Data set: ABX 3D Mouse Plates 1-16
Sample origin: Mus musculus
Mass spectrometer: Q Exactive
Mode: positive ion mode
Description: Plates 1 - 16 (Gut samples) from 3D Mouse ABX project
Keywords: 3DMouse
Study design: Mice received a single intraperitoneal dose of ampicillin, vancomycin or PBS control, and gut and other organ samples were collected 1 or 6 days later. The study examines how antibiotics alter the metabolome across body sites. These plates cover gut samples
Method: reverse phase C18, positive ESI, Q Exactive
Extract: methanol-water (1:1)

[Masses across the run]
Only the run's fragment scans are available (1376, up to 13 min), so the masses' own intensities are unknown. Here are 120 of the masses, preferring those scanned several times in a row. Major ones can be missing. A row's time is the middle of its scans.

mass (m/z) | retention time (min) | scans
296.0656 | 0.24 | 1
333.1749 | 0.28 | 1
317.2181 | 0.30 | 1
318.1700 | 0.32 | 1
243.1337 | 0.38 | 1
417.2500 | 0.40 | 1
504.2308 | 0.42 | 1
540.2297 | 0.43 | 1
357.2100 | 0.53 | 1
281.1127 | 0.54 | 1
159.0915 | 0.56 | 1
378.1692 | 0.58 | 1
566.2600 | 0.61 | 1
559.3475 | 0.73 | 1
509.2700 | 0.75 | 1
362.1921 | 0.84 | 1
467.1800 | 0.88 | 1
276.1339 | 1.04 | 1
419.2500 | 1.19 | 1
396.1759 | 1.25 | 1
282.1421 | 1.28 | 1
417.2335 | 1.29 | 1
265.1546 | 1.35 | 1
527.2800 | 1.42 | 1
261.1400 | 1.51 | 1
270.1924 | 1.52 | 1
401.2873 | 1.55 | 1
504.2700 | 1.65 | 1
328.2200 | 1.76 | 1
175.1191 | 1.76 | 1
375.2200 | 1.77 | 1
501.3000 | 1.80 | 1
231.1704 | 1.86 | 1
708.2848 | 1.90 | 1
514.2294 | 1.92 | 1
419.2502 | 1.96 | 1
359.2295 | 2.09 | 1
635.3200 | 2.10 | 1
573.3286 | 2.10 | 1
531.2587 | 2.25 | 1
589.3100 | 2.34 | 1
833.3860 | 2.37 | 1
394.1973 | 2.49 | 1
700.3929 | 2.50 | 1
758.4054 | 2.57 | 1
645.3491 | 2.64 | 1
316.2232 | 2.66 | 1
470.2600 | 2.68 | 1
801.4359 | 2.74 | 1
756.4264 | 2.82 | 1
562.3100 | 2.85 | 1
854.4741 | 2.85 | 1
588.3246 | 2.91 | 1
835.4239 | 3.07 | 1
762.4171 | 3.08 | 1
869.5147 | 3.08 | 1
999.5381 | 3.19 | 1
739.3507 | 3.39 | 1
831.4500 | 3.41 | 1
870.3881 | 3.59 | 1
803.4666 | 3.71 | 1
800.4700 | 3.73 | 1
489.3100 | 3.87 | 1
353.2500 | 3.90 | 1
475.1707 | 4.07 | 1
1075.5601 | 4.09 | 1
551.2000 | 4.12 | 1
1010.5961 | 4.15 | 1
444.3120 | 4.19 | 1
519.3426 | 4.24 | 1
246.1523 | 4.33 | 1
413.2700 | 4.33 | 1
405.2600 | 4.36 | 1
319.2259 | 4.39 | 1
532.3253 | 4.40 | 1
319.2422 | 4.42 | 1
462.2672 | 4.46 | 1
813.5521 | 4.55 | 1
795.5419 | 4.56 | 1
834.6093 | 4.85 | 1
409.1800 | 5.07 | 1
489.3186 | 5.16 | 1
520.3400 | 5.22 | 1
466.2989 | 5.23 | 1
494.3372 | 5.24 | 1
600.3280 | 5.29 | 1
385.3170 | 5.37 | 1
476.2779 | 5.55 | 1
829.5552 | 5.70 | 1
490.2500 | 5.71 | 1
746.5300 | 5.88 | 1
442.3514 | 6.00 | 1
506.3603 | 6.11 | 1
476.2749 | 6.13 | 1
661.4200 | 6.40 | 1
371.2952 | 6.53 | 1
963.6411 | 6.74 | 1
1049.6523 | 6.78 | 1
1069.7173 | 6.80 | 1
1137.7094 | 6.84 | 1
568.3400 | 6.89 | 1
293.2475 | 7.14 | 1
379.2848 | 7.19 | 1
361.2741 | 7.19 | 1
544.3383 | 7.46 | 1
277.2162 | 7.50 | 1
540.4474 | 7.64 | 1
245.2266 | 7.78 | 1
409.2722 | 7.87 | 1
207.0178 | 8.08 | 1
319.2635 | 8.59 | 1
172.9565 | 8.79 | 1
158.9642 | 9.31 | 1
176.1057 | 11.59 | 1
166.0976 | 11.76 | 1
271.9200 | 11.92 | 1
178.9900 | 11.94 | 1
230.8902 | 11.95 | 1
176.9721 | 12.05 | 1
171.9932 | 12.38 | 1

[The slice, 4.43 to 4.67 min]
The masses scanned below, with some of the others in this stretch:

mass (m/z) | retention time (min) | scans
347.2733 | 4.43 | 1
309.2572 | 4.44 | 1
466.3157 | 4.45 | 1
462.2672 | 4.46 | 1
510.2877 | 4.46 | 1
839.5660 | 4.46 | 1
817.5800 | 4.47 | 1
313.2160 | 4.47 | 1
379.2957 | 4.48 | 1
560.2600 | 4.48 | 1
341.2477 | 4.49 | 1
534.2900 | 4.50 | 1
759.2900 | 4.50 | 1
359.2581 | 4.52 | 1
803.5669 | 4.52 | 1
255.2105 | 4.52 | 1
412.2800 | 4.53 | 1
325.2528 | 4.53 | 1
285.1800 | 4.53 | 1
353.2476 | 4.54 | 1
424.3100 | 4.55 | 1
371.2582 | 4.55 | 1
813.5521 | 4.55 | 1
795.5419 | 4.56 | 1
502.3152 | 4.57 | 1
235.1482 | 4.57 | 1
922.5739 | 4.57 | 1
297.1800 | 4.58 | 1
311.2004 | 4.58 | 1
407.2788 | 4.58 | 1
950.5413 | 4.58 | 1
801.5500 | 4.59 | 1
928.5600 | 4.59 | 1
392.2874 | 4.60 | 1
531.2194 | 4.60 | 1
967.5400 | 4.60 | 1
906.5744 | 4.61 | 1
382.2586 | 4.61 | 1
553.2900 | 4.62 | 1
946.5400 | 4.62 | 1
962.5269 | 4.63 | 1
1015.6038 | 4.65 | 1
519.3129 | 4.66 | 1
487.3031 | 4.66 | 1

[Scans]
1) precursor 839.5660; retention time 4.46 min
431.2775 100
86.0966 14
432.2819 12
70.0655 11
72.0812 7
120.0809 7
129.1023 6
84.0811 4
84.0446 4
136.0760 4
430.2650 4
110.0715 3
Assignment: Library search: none. No formula scored well. Low-mass fragments fit 120.0809 C8H10N+, 86.0966 C5H12N+, 72.0812 C4H10N+, 70.0655 C4H8N+.

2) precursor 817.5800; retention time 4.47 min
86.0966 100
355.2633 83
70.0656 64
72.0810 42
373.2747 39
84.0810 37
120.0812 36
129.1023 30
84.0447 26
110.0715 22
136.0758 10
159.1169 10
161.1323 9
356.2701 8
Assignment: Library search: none. No formula scored well. Low-mass fragments fit 161.1323 C12H17+, 159.1169 C12H15+, 136.0758 C8H10NO+, 120.0812 C8H10N+, 110.0715 C5H8N3+, 86.0966 C5H12N+, 84.0810 C5H10N+, 84.0447 C4H6NO+, 72.0810 C4H10N+, 70.0656 C4H8N+. Commonly read as 120.0812 (phenylalanine immonium), 110.0715 (histidine immonium), 86.0966 (leucine or isoleucine immonium), though other structures fit.

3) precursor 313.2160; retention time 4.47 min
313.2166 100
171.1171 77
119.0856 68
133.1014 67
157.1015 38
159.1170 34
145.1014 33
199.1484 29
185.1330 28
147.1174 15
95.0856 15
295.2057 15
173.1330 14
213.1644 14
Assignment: Ion formula probably C21H29O2+. (p = 0.81).
Fragment ions:
- 95.0856 C7H11+
- 119.0856 C9H11+
- 133.1014 C10H13+
- 145.1014 C11H13+
- 147.1174 C11H15+
- 157.1015 C12H13+
- 159.1170 C12H15+
- 171.1171 C13H15+
- 173.1330 C13H17+
- 185.1330 C14H17+
- 199.1484 C15H19+
- 213.1644 C16H21+
- 295.2057 C21H27O+ loss of H2O
- 313.2166 precursor

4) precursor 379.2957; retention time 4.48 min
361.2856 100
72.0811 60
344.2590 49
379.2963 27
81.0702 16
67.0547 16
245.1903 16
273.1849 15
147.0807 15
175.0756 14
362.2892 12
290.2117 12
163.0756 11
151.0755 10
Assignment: Likely formula C22H38N2O3 ([M+H]+, ion C22H39N2O3+). (p = 0.89).
Fragment ions:
- 67.0547 C5H7+
- 72.0811 C4H10N+
- 81.0702 C6H9+
- 147.0807 C10H11O+
- 151.0755 C9H11O2+
- 163.0756 C10H11O2+
- 175.0756 C11H11O2+
- 245.1903 C17H25O+
- 290.2117 C18H28NO2+ loss of C4H11NO
- 344.2590 C22H34NO2+ loss of H2O + NH3
- 361.2856 C22H37N2O2+ loss of H2O
- 379.2963 precursor

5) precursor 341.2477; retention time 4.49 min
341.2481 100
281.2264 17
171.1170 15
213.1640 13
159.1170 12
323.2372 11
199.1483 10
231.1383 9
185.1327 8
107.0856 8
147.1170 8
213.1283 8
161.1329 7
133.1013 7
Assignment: Composition C23H33O2+; not identified further. (p = 1.00). Likely class: Steroids and steroid derivatives.
Fragment ions:
- 107.0856 C8H11+
- 133.1013 C10H13+
- 147.1170 C11H15+
- 159.1170 C12H15+
- 161.1329 C12H17+
- 171.1170 C13H15+
- 185.1327 C14H17+
- 199.1483 C15H19+
- 213.1283 C15H17O+
- 213.1640 C16H21+
- 231.1383 C15H19O2+
- 281.2264 C21H29+ loss of C2H4O2
- 323.2372 C23H31O+ loss of H2O
- 341.2481 precursor

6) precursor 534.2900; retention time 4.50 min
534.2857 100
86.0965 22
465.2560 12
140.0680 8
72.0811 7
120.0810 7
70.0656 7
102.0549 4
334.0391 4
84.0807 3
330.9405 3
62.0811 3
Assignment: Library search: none. No formula scored well. Low-mass fragments fit 120.0810 C8H10N+, 102.0549 C4H8NO2+, 86.0965 C5H12N+, 84.0807 C5H10N+, 72.0811 C4H10N+, 70.0656 C4H8N+. Commonly read as 120.0810 (phenylalanine immonium), 86.0965 (leucine or isoleucine immonium), 70.0656 (proline immonium), though other structures fit.

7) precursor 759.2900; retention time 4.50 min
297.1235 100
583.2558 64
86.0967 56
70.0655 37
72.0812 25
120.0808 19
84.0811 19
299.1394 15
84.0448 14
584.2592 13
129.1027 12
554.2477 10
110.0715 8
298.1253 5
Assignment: Ion formula probably C39H43N4O12+. (p = 0.75).
Fragment ions:
- 70.0655 C4H8N+
- 72.0812 C4H10N+
- 84.0448 C4H6NO+
- 84.0811 C5H10N+
- 86.0967 C5H12N+
- 110.0715 C5H8N3+
- 120.0808 C8H10N+
- 297.1235 C17H17N2O3+
- 299.1394 C17H19N2O3+
- 583.2558 C33H35N4O6+

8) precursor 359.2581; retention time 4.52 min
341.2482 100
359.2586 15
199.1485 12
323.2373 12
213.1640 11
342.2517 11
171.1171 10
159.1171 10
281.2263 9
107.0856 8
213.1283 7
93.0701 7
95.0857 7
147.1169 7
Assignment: Composition C23H35O3+; not identified further. (p = 1.00). Likely class: Steroids and steroid derivatives.
Fragment ions:
- 93.0701 C7H9+
- 95.0857 C7H11+
- 107.0856 C8H11+
- 147.1169 C11H15+
- 159.1171 C12H15+
- 171.1171 C13H15+
- 199.1485 C15H19+
- 213.1283 C15H17O+
- 213.1640 C16H21+
- 281.2263 C21H29+ loss of C2H6O3
- 323.2373 C23H31O+ loss of 2 H2O
- 341.2482 C23H33O2+ loss of H2O
- 359.2586 precursor

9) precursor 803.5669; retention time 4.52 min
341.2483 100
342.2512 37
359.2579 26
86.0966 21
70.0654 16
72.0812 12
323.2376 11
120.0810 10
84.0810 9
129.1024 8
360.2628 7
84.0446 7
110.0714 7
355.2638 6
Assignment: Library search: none. No formula scored well. Low-mass fragments fit 120.0810 C8H10N+, 110.0714 C5H8N3+, 86.0966 C5H12N+, 84.0810 C5H10N+, 84.0446 C4H6NO+, 72.0812 C4H10N+, 70.0654 C4H8N+. Commonly read as 86.0966 (leucine or isoleucine immonium), 70.0654 (proline immonium), though other structures fit.

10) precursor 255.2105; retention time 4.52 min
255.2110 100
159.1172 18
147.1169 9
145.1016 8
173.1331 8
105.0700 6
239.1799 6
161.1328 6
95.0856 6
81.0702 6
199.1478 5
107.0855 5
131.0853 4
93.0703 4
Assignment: Composition C19H27+; not identified further. (p = 1.00). Likely class: Steroids and steroid derivatives.
Chance of each structure for C19H30O2 [M+H-2H2O]+:
- 10% CC12C=CCC1C1C(O)CC3CC(O)CCC3(C)C1CC2
- 90% not listed
Fragment ions:
- 81.0702 C6H9+
- 93.0703 C7H9+
- 95.0856 C7H11+
- 105.0700 C8H9+
- 107.0855 C8H11+
- 131.0853 C10H11+
- 145.1016 C11H13+
- 147.1169 C11H15+
- 159.1172 C12H15+ loss of C7H12
- 161.1328 C12H17+ loss of C7H10
- 173.1331 C13H17+ loss of C6H10
- 199.1478 C15H19+ loss of C4H8
- 239.1799 C18H23+ loss of CH4
- 255.2110 precursor

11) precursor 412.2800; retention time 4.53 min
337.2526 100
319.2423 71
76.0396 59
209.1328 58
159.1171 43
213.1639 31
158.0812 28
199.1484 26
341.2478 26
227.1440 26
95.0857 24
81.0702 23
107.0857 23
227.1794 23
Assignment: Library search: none. No formula scored well. Low-mass fragments fit 159.1171 C12H15+, 158.0812 C7H12NO3+, 107.0857 C8H11+, 95.0857 C7H11+, 81.0702 C6H9+, 76.0396 C2H6NO2+.

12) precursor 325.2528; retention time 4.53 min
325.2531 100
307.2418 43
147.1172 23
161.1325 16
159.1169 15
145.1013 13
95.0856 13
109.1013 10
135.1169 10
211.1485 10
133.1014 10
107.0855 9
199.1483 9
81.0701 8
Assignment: Composition C23H33O+; not identified further. (p = 0.98).
Chance of each structure:
- 6% CC12CCC(O)CC1=CCC1C2CCC2(C)C1CC1CCCC(=O)C12 as [M+H-H2O]+
- 5% CC12CCC(O)CC1CCC1C2CCC23CC4CC4C(=O)C2CCC13 as [M+H-H2O]+
- 3% CC12CCC3C(C(=O)CC4CC(O)CCC43C)C1CCC2CCCC=O as [M+H-2H2O]+
- 86% not listed
Fragment ions:
- 81.0701 C6H9+
- 95.0856 C7H11+
- 107.0855 C8H11+
- 109.1013 C8H13+
- 133.1014 C10H13+
- 135.1169 C10H15+
- 145.1013 C11H13+
- 147.1172 C11H15+
- 159.1169 C12H15+
- 161.1325 C12H17+
- 199.1483 C15H19+
- 211.1485 C16H19+
- 307.2418 C23H31+ loss of H2O
- 325.2531 precursor

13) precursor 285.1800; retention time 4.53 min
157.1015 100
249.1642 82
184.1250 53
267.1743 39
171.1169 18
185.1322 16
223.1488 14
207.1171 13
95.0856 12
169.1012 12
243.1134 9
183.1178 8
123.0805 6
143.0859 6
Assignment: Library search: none. No formula scored well. Low-mass fragments fit 123.0805 C8H11O+, 95.0856 C7H11+.

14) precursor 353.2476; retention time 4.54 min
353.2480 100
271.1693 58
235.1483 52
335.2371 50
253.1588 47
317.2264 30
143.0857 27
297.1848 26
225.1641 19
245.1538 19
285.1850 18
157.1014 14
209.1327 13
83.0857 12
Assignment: Composition C24H33O2+; not identified further. (p = 0.99). Likely class: Steroids and steroid derivatives.
Fragment ions:
- 83.0857 C6H11+
- 143.0857 C11H11+
- 157.1014 C12H13+
- 209.1327 C16H17+
- 225.1641 C17H21+
- 235.1483 C18H19+
- 245.1538 C16H21O2+
- 253.1588 C18H21O+
- 271.1693 C18H23O2+ loss of C6H10
- 285.1850 C19H25O2+ loss of C5H8
- 297.1848 C20H25O2+ loss of C4H8
- 317.2264 C24H29+ loss of 2 H2O
- 335.2371 C24H31O+ loss of H2O
- 353.2480 precursor

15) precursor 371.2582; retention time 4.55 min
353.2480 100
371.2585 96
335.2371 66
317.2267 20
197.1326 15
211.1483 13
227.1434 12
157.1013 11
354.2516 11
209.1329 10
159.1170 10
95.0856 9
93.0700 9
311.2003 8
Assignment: Composition C24H35O3+; not identified further. (p = 1.00). Likely class: Steroids and steroid derivatives.
Fragment ions:
- 93.0700 C7H9+
- 95.0856 C7H11+
- 157.1013 C12H13+
- 159.1170 C12H15+
- 197.1326 C15H17+
- 209.1329 C16H17+
- 211.1483 C16H19+
- 227.1434 C16H19O+
- 311.2003 C21H27O2+ loss of C3H8O
- 317.2267 C24H29+ loss of 3 H2O
- 335.2371 C24H31O+ loss of 2 H2O
- 353.2480 C24H33O2+ loss of H2O
- 371.2585 precursor

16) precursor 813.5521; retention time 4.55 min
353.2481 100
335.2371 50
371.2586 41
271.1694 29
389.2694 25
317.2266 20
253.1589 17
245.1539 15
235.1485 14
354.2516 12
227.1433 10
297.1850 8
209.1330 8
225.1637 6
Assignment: Composition C48H77O10+; not identified further. (p = 1.00). Likely class: Steroids and steroid derivatives.
Fragment ions:
- 209.1330 C16H17+
- 225.1637 C17H21+
- 227.1433 C16H19O+
- 235.1485 C18H19+
- 245.1539 C16H21O2+
- 253.1589 C18H21O+
- 271.1694 C18H23O2+
- 297.1850 C20H25O2+
- 317.2266 C24H29+
- 335.2371 C24H31O+
- 353.2481 C24H33O2+
- 371.2586 C24H35O3+
- 389.2694 C24H37O4+

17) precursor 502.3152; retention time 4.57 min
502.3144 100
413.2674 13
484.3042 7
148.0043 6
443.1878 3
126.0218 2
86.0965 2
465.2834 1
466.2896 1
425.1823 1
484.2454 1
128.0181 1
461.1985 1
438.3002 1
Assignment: [M+Na]+ of C27H45NO6; probably Ala-CA, CC(NC(=O)CCC(C)C1CCC2C3C(O)CC4CC(O)CCC4(C)C3CC(O)C12C)C(=O)O or a near isomer. (p = 0.81). Likely class: Steroids and steroid derivatives.
Chance of each structure for C27H45NO6 [M+Na]+:
- 10% Ala-CA, CC(NC(=O)CCC(C)C1CCC2C3C(O)CC4CC(O)CCC4(C)C3CC(O)C12C)C(=O)O
- 90% not listed
Fragment ions:
- 86.0965 C5H12N+
- 438.3002 C26H41NNaO3+ loss of CH2O2 + H2O
- 484.3042 C27H43NNaO5+ loss of H2O
- 502.3144 precursor

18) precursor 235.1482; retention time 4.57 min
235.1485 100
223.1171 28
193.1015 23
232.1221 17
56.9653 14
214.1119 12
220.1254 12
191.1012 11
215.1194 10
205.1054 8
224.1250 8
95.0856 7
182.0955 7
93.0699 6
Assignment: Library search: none. No formula scored well. Losses from the precursor: C3H6 to 193.1015.

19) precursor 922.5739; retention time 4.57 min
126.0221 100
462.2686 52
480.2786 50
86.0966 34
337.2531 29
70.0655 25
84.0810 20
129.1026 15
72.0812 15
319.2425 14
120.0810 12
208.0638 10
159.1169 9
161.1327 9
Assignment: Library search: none. No formula scored well. Low-mass fragments fit 161.1327 C12H17+, 159.1169 C12H15+, 120.0810 C8H10N+, 86.0966 C5H12N+, 84.0810 C5H10N+, 72.0812 C4H10N+, 70.0655 C4H8N+. Commonly read as 86.0966 (leucine or isoleucine immonium), 84.0810 (lysine or pipecolate immonium), 70.0655 (proline immonium), though other structures fit.

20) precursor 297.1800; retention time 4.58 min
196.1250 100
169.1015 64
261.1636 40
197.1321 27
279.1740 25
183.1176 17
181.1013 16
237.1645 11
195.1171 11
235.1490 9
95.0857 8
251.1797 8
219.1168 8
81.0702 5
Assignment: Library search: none. No formula scored well. Low-mass fragments fit 95.0857 C7H11+.

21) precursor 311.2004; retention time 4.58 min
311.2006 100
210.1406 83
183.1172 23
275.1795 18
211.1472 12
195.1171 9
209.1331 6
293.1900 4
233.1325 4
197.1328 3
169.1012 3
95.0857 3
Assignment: Ion formula probably C21H27O2+. (p = 0.77).
Fragment ions:
- 183.1172 C14H15+
- 195.1171 C15H15+
- 197.1328 C15H17+
- 209.1331 C16H17+
- 210.1406 C16H18+•
- 233.1325 C18H17+
- 275.1795 C21H23+ loss of 2 H2O
- 293.1900 C21H25O+ loss of H2O
- 311.2006 precursor

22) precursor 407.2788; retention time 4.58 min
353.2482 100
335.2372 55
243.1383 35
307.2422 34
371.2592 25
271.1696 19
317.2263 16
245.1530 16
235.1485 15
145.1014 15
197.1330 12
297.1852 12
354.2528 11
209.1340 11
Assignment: C24H38O5, seen as [M+H]+. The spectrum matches 3-alpha-7-beta-12-keto, CC(CCC(=O)O)C1CCC2C3C(O)CC4CC(O)CCC4(C)C3CC(=O)C12C (MSI level 2). Class: Steroids and steroid derivatives.
Fragment ions:
- 145.1014 C11H13+
- 197.1330 C15H17+
- 245.1530 C16H21O2+
- 307.2422 C23H31+
- 317.2263 C24H29+
- 335.2372 C24H31O+
- 353.2482 C24H33O2+ loss of 3 H2O
- 371.2592 C24H35O3+ loss of 2 H2O

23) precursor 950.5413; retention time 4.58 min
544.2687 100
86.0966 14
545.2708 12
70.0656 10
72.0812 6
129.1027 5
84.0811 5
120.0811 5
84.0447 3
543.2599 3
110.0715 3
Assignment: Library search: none. No formula scored well. Low-mass fragments fit 86.0966 C5H12N+, 72.0812 C4H10N+, 70.0656 C4H8N+.

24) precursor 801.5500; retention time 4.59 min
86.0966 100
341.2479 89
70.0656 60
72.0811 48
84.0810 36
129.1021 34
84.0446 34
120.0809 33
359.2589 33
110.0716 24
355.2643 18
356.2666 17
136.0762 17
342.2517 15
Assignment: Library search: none. No formula scored well. Low-mass fragments fit 136.0762 C8H10NO+, 120.0809 C8H10N+, 110.0716 C5H8N3+, 86.0966 C5H12N+, 84.0810 C5H10N+, 84.0446 C4H6NO+, 72.0811 C4H10N+, 70.0656 C4H8N+. Commonly read as 136.0762 (tyrosine immonium), 120.0809 (phenylalanine immonium), 110.0716 (histidine immonium), though other structures fit.

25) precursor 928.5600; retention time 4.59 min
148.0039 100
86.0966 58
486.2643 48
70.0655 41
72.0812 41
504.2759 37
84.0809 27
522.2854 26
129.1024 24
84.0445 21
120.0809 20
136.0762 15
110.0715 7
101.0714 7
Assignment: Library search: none. No formula scored well. Low-mass fragments fit 136.0762 C8H10NO+, 120.0809 C8H10N+, 110.0715 C5H8N3+, 101.0714 C4H9N2O+, 86.0966 C5H12N+, 84.0809 C5H10N+, 84.0445 C4H6NO+, 72.0812 C4H10N+, 70.0655 C4H8N+. Commonly read as 120.0809 (phenylalanine immonium), 86.0966 (leucine or isoleucine immonium), 84.0809 (lysine or pipecolate immonium), though other structures fit.

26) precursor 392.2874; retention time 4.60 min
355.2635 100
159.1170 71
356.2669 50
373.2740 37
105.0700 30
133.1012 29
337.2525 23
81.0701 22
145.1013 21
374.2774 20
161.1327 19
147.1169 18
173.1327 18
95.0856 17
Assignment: [M+H-H2O]+ of C24H40O5; probably cholic acid, CC(CCC(=O)O)C1CCC2C3C(O)CC4CC(O)CCC4(C)C3CC(O)C12C or a near isomer. (p = 0.78) Likely class: Steroids and steroid derivatives. The selected precursor is its M+1 isotope peak.

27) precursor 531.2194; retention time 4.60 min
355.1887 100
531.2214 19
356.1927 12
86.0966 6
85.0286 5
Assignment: Likely formula C26H36O10 ([M+Na]+, ion C26H36NaO10+). (p = 0.82).
Fragment ions:
- 85.0286 C4H5O2+
- 355.1887 C20H28NaO4+
- 531.2214 precursor

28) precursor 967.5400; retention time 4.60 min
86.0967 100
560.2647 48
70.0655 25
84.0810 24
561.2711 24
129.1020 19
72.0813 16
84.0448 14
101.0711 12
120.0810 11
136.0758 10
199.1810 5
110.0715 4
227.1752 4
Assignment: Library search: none. No formula scored well. Low-mass fragments fit 136.0758 C8H10NO+, 120.0810 C8H10N+, 101.0711 C4H9N2O+, 86.0967 C5H12N+, 84.0810 C5H10N+, 84.0448 C4H6NO+, 72.0813 C4H10N+, 70.0655 C4H8N+. Commonly read as 86.0967 (leucine or isoleucine immonium), 84.0810 (lysine or pipecolate immonium), 70.0655 (proline immonium), though other structures fit.

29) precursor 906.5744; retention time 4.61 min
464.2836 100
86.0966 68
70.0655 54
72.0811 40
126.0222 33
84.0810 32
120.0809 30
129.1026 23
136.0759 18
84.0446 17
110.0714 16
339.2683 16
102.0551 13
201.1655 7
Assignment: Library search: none. No formula scored well. Low-mass fragments fit 136.0759 C8H10NO+, 120.0809 C8H10N+, 110.0714 C5H8N3+, 102.0551 C4H8NO2+, 86.0966 C5H12N+, 84.0810 C5H10N+, 84.0446 C4H6NO+, 72.0811 C4H10N+, 70.0655 C4H8N+. Commonly read as 136.0759 (tyrosine immonium), 120.0809 (phenylalanine immonium), 110.0714 (histidine immonium), though other structures fit.

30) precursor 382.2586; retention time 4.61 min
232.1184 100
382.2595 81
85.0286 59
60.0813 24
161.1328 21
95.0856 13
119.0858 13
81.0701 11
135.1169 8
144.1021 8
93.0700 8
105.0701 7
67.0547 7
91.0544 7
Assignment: Level 3: CAR 14:3;O | C21H35NO5 | [M+H]+.
Fragment ions:
- 60.0813 C3H10N+
- 67.0547 C5H7+
- 81.0701 C6H9+
- 85.0286 C4H5O2+
- 91.0544 C7H7+
- 93.0700 C7H9+
- 95.0856 C7H11+
- 105.0701 C8H9+
- 119.0858 C9H11+
- 135.1169 C10H15+
- 144.1021 C7H14NO2+
- 161.1328 C12H17+
- 232.1184 C10H18NO5+
- 382.2595 precursor

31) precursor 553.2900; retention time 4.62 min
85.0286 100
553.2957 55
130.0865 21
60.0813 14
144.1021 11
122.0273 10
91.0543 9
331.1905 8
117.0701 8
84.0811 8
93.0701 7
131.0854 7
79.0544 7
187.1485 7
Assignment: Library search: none. Tentative formulas, best first: C31H41N2O7+ 0.17. Low-mass fragments fit 144.1021 C7H14NO2+, 131.0854 C10H11+, 130.0865 C6H12NO2+, 117.0701 C9H9+, 93.0701 C7H9+, 91.0543 C7H7+, 85.0286 C4H5O2+, 84.0811 C5H10N+, 79.0544 C6H7+, 60.0813 C3H10N+. Commonly read as 85.0286 (the acylcarnitine marker), though other structures fit.

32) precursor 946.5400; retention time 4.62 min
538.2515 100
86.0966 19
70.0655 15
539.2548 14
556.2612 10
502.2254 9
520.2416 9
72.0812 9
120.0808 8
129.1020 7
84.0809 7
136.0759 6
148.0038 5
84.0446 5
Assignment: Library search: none. No formula scored well. Low-mass fragments fit 136.0759 C8H10NO+, 120.0808 C8H10N+, 86.0966 C5H12N+, 84.0809 C5H10N+, 84.0446 C4H6NO+, 72.0812 C4H10N+, 70.0655 C4H8N+. Commonly read as 86.0966 (leucine or isoleucine immonium), though other structures fit.

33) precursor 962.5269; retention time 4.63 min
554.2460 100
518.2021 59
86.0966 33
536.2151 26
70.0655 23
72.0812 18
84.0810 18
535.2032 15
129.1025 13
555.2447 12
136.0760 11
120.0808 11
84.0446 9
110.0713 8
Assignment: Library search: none. No formula scored well. Low-mass fragments fit 136.0760 C8H10NO+, 120.0808 C8H10N+, 110.0713 C5H8N3+, 86.0966 C5H12N+, 84.0810 C5H10N+, 84.0446 C4H6NO+, 72.0812 C4H10N+, 70.0655 C4H8N+. Commonly read as 86.0966 (leucine or isoleucine immonium), 84.0810 (lysine or pipecolate immonium), 70.0655 (proline immonium), though other structures fit.

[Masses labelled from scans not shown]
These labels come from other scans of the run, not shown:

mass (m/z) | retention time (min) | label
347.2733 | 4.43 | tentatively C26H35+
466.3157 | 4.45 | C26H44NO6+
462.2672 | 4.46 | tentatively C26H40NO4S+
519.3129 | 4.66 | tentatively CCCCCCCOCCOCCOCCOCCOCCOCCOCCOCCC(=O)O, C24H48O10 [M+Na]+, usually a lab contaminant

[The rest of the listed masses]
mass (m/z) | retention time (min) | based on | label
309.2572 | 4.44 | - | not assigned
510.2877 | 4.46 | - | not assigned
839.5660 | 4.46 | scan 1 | not assigned
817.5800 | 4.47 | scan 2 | not assigned
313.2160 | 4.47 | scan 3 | tentatively C21H29O2+
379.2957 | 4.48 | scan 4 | probably C22H38N2O3 [M+H]+
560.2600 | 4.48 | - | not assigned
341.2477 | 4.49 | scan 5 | C23H33O2+
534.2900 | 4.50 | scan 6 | not assigned
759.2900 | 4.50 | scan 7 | tentatively C39H43N4O12+
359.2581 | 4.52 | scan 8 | C23H35O3+
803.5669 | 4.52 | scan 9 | not assigned
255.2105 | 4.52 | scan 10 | C19H27+
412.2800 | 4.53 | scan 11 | not assigned
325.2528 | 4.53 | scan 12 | C23H33O+
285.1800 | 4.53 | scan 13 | not assigned
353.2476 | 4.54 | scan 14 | C24H33O2+
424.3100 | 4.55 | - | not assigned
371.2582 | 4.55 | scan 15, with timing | probably [M+H-2H2O]+ of the molecule that gives 407.2788 (putatively 3-alpha-7-beta-12-keto)
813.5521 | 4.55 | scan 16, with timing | probably [2M+H]+ of the molecule that gives 407.2788 (putatively 3-alpha-7-beta-12-keto)
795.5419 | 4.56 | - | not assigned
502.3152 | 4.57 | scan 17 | likely Ala-CA or an isomer, C27H45NO6 [M+Na]+
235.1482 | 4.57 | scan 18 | not assigned
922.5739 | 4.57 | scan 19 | not assigned
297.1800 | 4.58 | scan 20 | not assigned
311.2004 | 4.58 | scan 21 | tentatively C21H27O2+
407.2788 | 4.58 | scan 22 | putatively 3-alpha-7-beta-12-keto, C24H38O5 [M+H]+
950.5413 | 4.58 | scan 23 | not assigned
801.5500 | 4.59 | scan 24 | not assigned
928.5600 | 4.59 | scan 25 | not assigned
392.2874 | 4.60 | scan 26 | perhaps an isotope peak of C24H39O4+
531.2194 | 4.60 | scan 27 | probably C26H36O10 [M+Na]+
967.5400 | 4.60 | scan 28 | not assigned
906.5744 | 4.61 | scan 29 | not assigned
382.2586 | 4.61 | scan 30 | CAR 14:3;O, C21H35NO5 [M+H]+
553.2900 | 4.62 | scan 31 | not assigned
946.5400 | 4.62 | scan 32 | not assigned
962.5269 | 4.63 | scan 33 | not assigned
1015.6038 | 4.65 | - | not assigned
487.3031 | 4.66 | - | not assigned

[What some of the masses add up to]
- At 4.58 min, 3 masses probably come from one molecule, putatively 3-alpha-7-beta-12-keto (C24H38O5): 407.2788 [M+H]+, 371.2582 [M+H-2H2O]+ and 813.5521 [2M+H]+.